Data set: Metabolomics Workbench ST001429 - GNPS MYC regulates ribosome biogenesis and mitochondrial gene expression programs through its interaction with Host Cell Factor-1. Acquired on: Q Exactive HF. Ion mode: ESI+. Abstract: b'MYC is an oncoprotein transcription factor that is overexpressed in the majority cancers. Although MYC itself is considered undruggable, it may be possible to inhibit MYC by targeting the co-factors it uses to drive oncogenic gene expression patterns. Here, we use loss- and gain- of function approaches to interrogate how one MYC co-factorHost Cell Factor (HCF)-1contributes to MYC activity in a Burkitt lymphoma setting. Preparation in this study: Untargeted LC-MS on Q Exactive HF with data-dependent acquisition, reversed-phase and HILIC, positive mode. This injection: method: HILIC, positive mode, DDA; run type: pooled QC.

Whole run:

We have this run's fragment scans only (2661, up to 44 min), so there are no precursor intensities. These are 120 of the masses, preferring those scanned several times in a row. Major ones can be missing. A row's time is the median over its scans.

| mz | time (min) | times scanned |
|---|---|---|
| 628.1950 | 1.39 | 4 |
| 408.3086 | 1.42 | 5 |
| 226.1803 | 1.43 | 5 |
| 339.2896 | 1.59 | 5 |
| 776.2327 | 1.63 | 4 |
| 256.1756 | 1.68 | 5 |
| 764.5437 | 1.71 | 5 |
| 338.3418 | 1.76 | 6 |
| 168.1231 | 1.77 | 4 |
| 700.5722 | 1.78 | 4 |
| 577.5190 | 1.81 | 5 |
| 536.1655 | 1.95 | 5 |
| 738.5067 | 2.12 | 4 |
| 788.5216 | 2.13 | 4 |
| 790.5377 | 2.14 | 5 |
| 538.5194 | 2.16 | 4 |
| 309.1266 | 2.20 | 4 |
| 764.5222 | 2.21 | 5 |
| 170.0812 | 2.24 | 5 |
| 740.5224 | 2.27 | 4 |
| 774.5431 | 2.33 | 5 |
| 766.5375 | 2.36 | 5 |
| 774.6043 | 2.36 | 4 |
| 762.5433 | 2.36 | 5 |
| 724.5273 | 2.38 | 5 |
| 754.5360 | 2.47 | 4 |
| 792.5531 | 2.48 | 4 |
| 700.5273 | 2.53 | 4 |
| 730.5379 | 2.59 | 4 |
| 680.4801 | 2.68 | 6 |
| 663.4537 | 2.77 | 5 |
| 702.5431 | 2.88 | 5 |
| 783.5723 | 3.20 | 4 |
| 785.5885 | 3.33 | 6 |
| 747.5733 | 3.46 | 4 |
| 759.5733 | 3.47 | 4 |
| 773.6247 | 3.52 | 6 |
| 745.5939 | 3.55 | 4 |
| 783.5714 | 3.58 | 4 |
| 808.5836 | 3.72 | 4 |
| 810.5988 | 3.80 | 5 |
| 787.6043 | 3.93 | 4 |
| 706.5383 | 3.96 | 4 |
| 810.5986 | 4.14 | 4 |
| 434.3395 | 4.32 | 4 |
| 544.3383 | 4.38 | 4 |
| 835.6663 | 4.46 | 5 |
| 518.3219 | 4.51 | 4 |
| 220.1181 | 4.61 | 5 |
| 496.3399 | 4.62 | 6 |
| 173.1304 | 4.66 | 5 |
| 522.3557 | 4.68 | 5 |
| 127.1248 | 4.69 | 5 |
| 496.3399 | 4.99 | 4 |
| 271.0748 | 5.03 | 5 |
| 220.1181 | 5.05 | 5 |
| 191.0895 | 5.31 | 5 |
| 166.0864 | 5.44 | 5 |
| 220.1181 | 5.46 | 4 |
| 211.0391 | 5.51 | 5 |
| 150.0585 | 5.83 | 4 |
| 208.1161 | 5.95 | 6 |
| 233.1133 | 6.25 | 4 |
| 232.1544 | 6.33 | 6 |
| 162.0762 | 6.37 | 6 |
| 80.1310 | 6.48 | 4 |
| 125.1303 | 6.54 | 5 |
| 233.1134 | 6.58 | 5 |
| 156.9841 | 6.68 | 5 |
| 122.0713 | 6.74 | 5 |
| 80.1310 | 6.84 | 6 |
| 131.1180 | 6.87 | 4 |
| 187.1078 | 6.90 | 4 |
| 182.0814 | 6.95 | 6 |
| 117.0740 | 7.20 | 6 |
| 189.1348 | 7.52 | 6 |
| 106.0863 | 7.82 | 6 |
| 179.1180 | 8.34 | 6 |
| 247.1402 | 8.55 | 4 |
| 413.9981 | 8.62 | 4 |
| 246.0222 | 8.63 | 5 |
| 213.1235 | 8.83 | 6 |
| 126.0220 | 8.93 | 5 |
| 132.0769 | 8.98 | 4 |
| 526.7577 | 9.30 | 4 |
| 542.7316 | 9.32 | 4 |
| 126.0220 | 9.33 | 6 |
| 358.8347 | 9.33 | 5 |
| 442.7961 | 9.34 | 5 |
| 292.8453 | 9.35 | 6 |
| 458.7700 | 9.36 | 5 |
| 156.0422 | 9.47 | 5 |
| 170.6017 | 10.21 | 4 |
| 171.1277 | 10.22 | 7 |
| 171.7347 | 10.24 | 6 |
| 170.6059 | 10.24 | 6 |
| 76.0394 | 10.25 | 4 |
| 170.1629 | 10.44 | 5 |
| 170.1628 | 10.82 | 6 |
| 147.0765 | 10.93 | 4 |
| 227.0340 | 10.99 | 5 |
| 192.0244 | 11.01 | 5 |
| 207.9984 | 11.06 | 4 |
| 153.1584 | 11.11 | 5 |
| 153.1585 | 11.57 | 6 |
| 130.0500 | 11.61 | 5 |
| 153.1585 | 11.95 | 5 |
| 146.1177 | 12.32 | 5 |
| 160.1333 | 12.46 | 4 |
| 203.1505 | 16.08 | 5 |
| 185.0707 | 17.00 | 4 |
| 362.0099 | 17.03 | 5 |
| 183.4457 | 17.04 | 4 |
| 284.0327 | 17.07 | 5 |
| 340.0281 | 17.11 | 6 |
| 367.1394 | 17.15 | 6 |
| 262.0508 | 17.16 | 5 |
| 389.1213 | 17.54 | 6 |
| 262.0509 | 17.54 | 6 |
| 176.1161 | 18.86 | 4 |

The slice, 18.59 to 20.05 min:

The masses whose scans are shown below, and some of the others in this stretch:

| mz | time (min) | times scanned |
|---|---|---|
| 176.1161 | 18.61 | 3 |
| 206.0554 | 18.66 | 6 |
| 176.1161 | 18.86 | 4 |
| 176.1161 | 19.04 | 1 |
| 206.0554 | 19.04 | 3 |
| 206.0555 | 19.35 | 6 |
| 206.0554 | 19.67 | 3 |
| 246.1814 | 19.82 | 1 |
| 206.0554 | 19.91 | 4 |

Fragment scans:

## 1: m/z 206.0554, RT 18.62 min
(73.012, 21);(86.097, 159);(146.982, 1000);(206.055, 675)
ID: [M+Na]+ of C5H14NO4P; best candidate, uncertain: Phosphocholine, C[N+](C)(C)CCOP(=O)([O-])O.
Candidates for C5H14NO4P [M+Na]+, with the chance of each: Phosphocholine, C[N+](C)(C)CCOP(=O)([O-])O: 0.68 | something else: 0.32
Peak formulas, by exact mass: 206.055 C5H14NNaO4P+ (precursor) | 146.982 C2H5NaO4P+ | 86.097 C5H12N+

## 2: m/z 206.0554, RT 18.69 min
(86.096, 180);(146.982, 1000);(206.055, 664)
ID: [M+Na]+ of C5H14NO4P; best candidate, uncertain: Phosphocholine, C[N+](C)(C)CCOP(=O)([O-])O.
Candidates for C5H14NO4P [M+Na]+, with the chance of each: Phosphocholine, C[N+](C)(C)CCOP(=O)([O-])O: 0.62 | something else: 0.38
Peak formulas, by exact mass: 206.055 C5H14NNaO4P+ (precursor) | 146.982 C2H5NaO4P+ | 86.096 C5H12N+

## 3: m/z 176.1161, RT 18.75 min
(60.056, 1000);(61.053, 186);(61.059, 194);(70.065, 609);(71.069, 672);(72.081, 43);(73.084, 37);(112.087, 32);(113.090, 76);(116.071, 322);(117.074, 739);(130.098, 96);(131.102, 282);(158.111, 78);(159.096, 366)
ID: Low-mass fragments fit 130.098 C5H12N3O+, 116.071 C5H10NO2+, 70.065 C4H8N+.

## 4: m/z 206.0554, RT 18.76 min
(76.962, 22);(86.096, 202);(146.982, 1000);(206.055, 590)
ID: Likely Phosphocholine, C[N+](C)(C)CCOP(=O)([O-])O (C5H14NO4P, [M+Na]+). Class: Organic phosphonic acids and derivatives.
Candidates for C5H14NO4P [M+Na]+, with the chance of each: Phosphocholine, C[N+](C)(C)CCOP(=O)([O-])O: 0.86 | something else: 0.14
Peak formulas, by exact mass: 206.055 C5H14NNaO4P+ (precursor) | 146.982 C2H5NaO4P+ | 86.096 C5H12N+

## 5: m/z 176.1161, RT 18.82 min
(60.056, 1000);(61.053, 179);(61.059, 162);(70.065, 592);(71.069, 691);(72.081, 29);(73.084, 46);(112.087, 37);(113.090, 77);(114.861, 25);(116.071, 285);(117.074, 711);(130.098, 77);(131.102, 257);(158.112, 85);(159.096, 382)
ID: Low-mass fragments fit 130.098 C5H12N3O+, 116.071 C5H10NO2+, 70.065 C4H8N+.

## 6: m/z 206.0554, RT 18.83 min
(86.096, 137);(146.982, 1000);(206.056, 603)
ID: Likely Phosphocholine, C[N+](C)(C)CCOP(=O)([O-])O (C5H14NO4P, [M+Na]+).
Candidates for C5H14NO4P [M+Na]+, with the chance of each: Phosphocholine, C[N+](C)(C)CCOP(=O)([O-])O: 0.82 | something else: 0.18
Peak formulas, by exact mass: 206.056 C5H14NNaO4P+ (precursor) | 146.982 C2H5NaO4P+ | 86.096 C5H12N+

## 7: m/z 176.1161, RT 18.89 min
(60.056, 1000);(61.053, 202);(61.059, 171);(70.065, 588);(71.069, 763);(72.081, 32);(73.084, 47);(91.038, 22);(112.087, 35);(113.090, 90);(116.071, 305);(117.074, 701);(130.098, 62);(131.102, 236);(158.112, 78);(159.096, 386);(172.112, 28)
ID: Low-mass fragments fit 116.071 C5H10NO2+, 70.065 C4H8N+.

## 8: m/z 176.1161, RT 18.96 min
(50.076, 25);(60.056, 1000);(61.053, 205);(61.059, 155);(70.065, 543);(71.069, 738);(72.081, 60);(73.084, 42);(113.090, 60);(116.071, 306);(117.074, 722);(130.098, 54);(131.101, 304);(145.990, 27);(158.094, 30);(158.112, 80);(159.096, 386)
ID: Low-mass fragments fit 116.071 C5H10NO2+, 72.081 C4H10N+, 70.065 C4H8N+.

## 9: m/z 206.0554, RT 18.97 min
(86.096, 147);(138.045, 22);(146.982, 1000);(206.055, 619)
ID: [M+Na]+ of C5H14NO4P; best candidate, uncertain: Phosphocholine, C[N+](C)(C)CCOP(=O)([O-])O. Class: Organic phosphonic acids and derivatives.
Candidates for C5H14NO4P [M+Na]+, with the chance of each: Phosphocholine, C[N+](C)(C)CCOP(=O)([O-])O: 0.62 | something else: 0.38
Peak formulas, by exact mass: 206.055 C5H14NNaO4P+ (precursor) | 146.982 C2H5NaO4P+ | 86.096 C5H12N+

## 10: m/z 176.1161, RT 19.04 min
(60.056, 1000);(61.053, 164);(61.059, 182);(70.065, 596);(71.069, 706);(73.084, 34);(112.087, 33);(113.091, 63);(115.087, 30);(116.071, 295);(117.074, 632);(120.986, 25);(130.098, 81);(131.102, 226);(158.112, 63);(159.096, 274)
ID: Low-mass fragments fit 130.098 C5H12N3O+, 116.071 C5H10NO2+, 70.065 C4H8N+.

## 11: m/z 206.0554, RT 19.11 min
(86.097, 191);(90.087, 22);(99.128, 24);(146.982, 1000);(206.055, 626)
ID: [M+Na]+ of C5H14NO4P; best candidate, uncertain: Phosphocholine, C[N+](C)(C)CCOP(=O)([O-])O. Class: Organic phosphonic acids and derivatives.
Candidates for C5H14NO4P [M+Na]+, with the chance of each: Phosphocholine, C[N+](C)(C)CCOP(=O)([O-])O: 0.68 | something else: 0.32
Peak formulas, by exact mass: 206.055 C5H14NNaO4P+ (precursor) | 146.982 C2H5NaO4P+ | 86.097 C5H12N+

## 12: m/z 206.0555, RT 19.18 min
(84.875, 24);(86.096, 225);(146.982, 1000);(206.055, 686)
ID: [M+Na]+ of C5H14NO4P; best candidate, uncertain: Phosphocholine, C[N+](C)(C)CCOP(=O)([O-])O.
Candidates for C5H14NO4P [M+Na]+, with the chance of each: Phosphocholine, C[N+](C)(C)CCOP(=O)([O-])O: 0.68 | something else: 0.32
Peak formulas, by exact mass: 206.055 C5H14NNaO4P+ (precursor) | 146.982 C2H5NaO4P+ | 86.096 C5H12N+

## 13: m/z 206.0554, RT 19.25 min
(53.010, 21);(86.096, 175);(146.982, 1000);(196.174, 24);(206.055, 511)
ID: [M+Na]+ of C5H14NO4P; best candidate, uncertain: Phosphocholine, C[N+](C)(C)CCOP(=O)([O-])O.
Candidates for C5H14NO4P [M+Na]+, with the chance of each: Phosphocholine, C[N+](C)(C)CCOP(=O)([O-])O: 0.57 | something else: 0.43
Peak formulas, by exact mass: 206.055 C5H14NNaO4P+ (precursor) | 146.982 C2H5NaO4P+ | 86.096 C5H12N+

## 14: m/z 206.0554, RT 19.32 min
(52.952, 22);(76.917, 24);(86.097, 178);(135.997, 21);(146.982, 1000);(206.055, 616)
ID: [M+Na]+ of C5H14NO4P; best candidate, uncertain: Phosphocholine, C[N+](C)(C)CCOP(=O)([O-])O.
Candidates for C5H14NO4P [M+Na]+, with the chance of each: Phosphocholine, C[N+](C)(C)CCOP(=O)([O-])O: 0.57 | something else: 0.43
Peak formulas, by exact mass: 206.055 C5H14NNaO4P+ (precursor) | 146.982 C2H5NaO4P+ | 86.097 C5H12N+

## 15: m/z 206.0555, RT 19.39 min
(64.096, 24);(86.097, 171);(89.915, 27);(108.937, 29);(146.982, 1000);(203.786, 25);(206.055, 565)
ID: [M+Na]+ of C5H14NO4P; best candidate, uncertain: Phosphocholine, C[N+](C)(C)CCOP(=O)([O-])O.
Candidates for C5H14NO4P [M+Na]+, with the chance of each: Phosphocholine, C[N+](C)(C)CCOP(=O)([O-])O: 0.62 | [(1R)-1-hydroxy-2-(trimethylamino)ethyl]phosphonate, C[N+](C)(C)CC(O)P(=O)([O-])O: 0.03 | something else: 0.35
Peak formulas, by exact mass: 206.055 C5H14NNaO4P+ (precursor) | 146.982 C2H5NaO4P+ | 86.097 C5H12N+

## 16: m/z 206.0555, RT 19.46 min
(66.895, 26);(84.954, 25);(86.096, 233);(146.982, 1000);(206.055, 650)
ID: Likely Phosphocholine, C[N+](C)(C)CCOP(=O)([O-])O (C5H14NO4P, [M+Na]+).
Candidates for C5H14NO4P [M+Na]+, with the chance of each: Phosphocholine, C[N+](C)(C)CCOP(=O)([O-])O: 0.86 | [(1R)-1-hydroxy-2-(trimethylamino)ethyl]phosphonate, C[N+](C)(C)CC(O)P(=O)([O-])O: 0.04 | something else: 0.10
Peak formulas, by exact mass: 206.055 C5H14NNaO4P+ (precursor) | 146.982 C2H5NaO4P+ | 86.096 C5H12N+

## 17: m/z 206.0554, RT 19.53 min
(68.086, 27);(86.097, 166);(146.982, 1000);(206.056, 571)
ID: [M+Na]+ of C5H14NO4P; best candidate, uncertain: Phosphocholine, C[N+](C)(C)CCOP(=O)([O-])O. Class: Organic phosphonic acids and derivatives.
Candidates for C5H14NO4P [M+Na]+, with the chance of each: Phosphocholine, C[N+](C)(C)CCOP(=O)([O-])O: 0.68 | something else: 0.32
Peak formulas, by exact mass: 206.056 C5H14NNaO4P+ (precursor) | 146.982 C2H5NaO4P+ | 86.097 C5H12N+

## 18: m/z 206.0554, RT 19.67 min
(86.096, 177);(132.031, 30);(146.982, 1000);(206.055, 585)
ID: Likely Phosphocholine, C[N+](C)(C)CCOP(=O)([O-])O (C5H14NO4P, [M+Na]+).
Candidates for C5H14NO4P [M+Na]+, with the chance of each: Phosphocholine, C[N+](C)(C)CCOP(=O)([O-])O: 0.77 | [(1R)-1-hydroxy-2-(trimethylamino)ethyl]phosphonate, C[N+](C)(C)CC(O)P(=O)([O-])O: 0.03 | something else: 0.20
Peak formulas, by exact mass: 206.055 C5H14NNaO4P+ (precursor) | 146.982 C2H5NaO4P+ | 86.096 C5H12N+

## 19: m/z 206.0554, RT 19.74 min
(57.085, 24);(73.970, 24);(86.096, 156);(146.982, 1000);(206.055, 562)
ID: [M+Na]+ of C5H14NO4P; best candidate, uncertain: Phosphocholine, C[N+](C)(C)CCOP(=O)([O-])O.
Candidates for C5H14NO4P [M+Na]+, with the chance of each: Phosphocholine, C[N+](C)(C)CCOP(=O)([O-])O: 0.68 | something else: 0.32
Peak formulas, by exact mass: 206.055 C5H14NNaO4P+ (precursor) | 146.982 C2H5NaO4P+ | 86.096 C5H12N+

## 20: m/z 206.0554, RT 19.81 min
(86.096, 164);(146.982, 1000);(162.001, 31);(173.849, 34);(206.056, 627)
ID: [M+Na]+ of C5H14NO4P; best candidate, uncertain: Phosphocholine, C[N+](C)(C)CCOP(=O)([O-])O.
Candidates for C5H14NO4P [M+Na]+, with the chance of each: Phosphocholine, C[N+](C)(C)CCOP(=O)([O-])O: 0.68 | something else: 0.32
Peak formulas, by exact mass: 206.056 C5H14NNaO4P+ (precursor) | 146.982 C2H5NaO4P+ | 86.096 C5H12N+

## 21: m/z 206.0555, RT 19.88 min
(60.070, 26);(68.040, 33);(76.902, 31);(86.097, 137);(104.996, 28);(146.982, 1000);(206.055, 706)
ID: [M+Na]+ of C5H14NO4P; best candidate, uncertain: Phosphocholine, C[N+](C)(C)CCOP(=O)([O-])O.
Candidates for C5H14NO4P [M+Na]+, with the chance of each: Phosphocholine, C[N+](C)(C)CCOP(=O)([O-])O: 0.62 | something else: 0.38
Peak formulas, by exact mass: 206.055 C5H14NNaO4P+ (precursor) | 146.982 C2H5NaO4P+ | 86.097 C5H12N+

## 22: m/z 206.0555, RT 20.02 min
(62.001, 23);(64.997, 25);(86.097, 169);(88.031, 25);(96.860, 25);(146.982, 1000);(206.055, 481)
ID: [M+Na]+ of C5H14NO4P; best candidate, uncertain: Phosphocholine, C[N+](C)(C)CCOP(=O)([O-])O.
Candidates for C5H14NO4P [M+Na]+, with the chance of each: Phosphocholine, C[N+](C)(C)CCOP(=O)([O-])O: 0.62 | something else: 0.38
Peak formulas, by exact mass: 206.055 C5H14NNaO4P+ (precursor) | 146.982 C2H5NaO4P+ | 86.097 C5H12N+

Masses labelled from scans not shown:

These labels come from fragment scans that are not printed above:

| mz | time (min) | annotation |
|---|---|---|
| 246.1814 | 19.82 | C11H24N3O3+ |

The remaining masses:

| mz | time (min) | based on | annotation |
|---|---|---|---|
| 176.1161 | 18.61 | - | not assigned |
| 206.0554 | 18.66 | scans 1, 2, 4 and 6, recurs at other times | likely Phosphocholine, C5H14NO4P [M+Na]+ (perhaps background, or a peak's tail) |
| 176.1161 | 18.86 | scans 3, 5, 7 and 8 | not assigned |
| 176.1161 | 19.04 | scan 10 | not assigned |
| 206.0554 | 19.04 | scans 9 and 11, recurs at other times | tentatively Phosphocholine, C5H14NO4P [M+Na]+ (perhaps background, or a peak's tail) |
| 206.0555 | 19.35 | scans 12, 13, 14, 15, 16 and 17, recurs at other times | likely Phosphocholine, C5H14NO4P [M+Na]+ (perhaps background, or a peak's tail) |
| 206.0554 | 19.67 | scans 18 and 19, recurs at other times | likely Phosphocholine, C5H14NO4P [M+Na]+ (perhaps background, or a peak's tail) |
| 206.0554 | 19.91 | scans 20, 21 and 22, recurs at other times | tentatively Phosphocholine, C5H14NO4P [M+Na]+ (perhaps background, or a peak's tail) |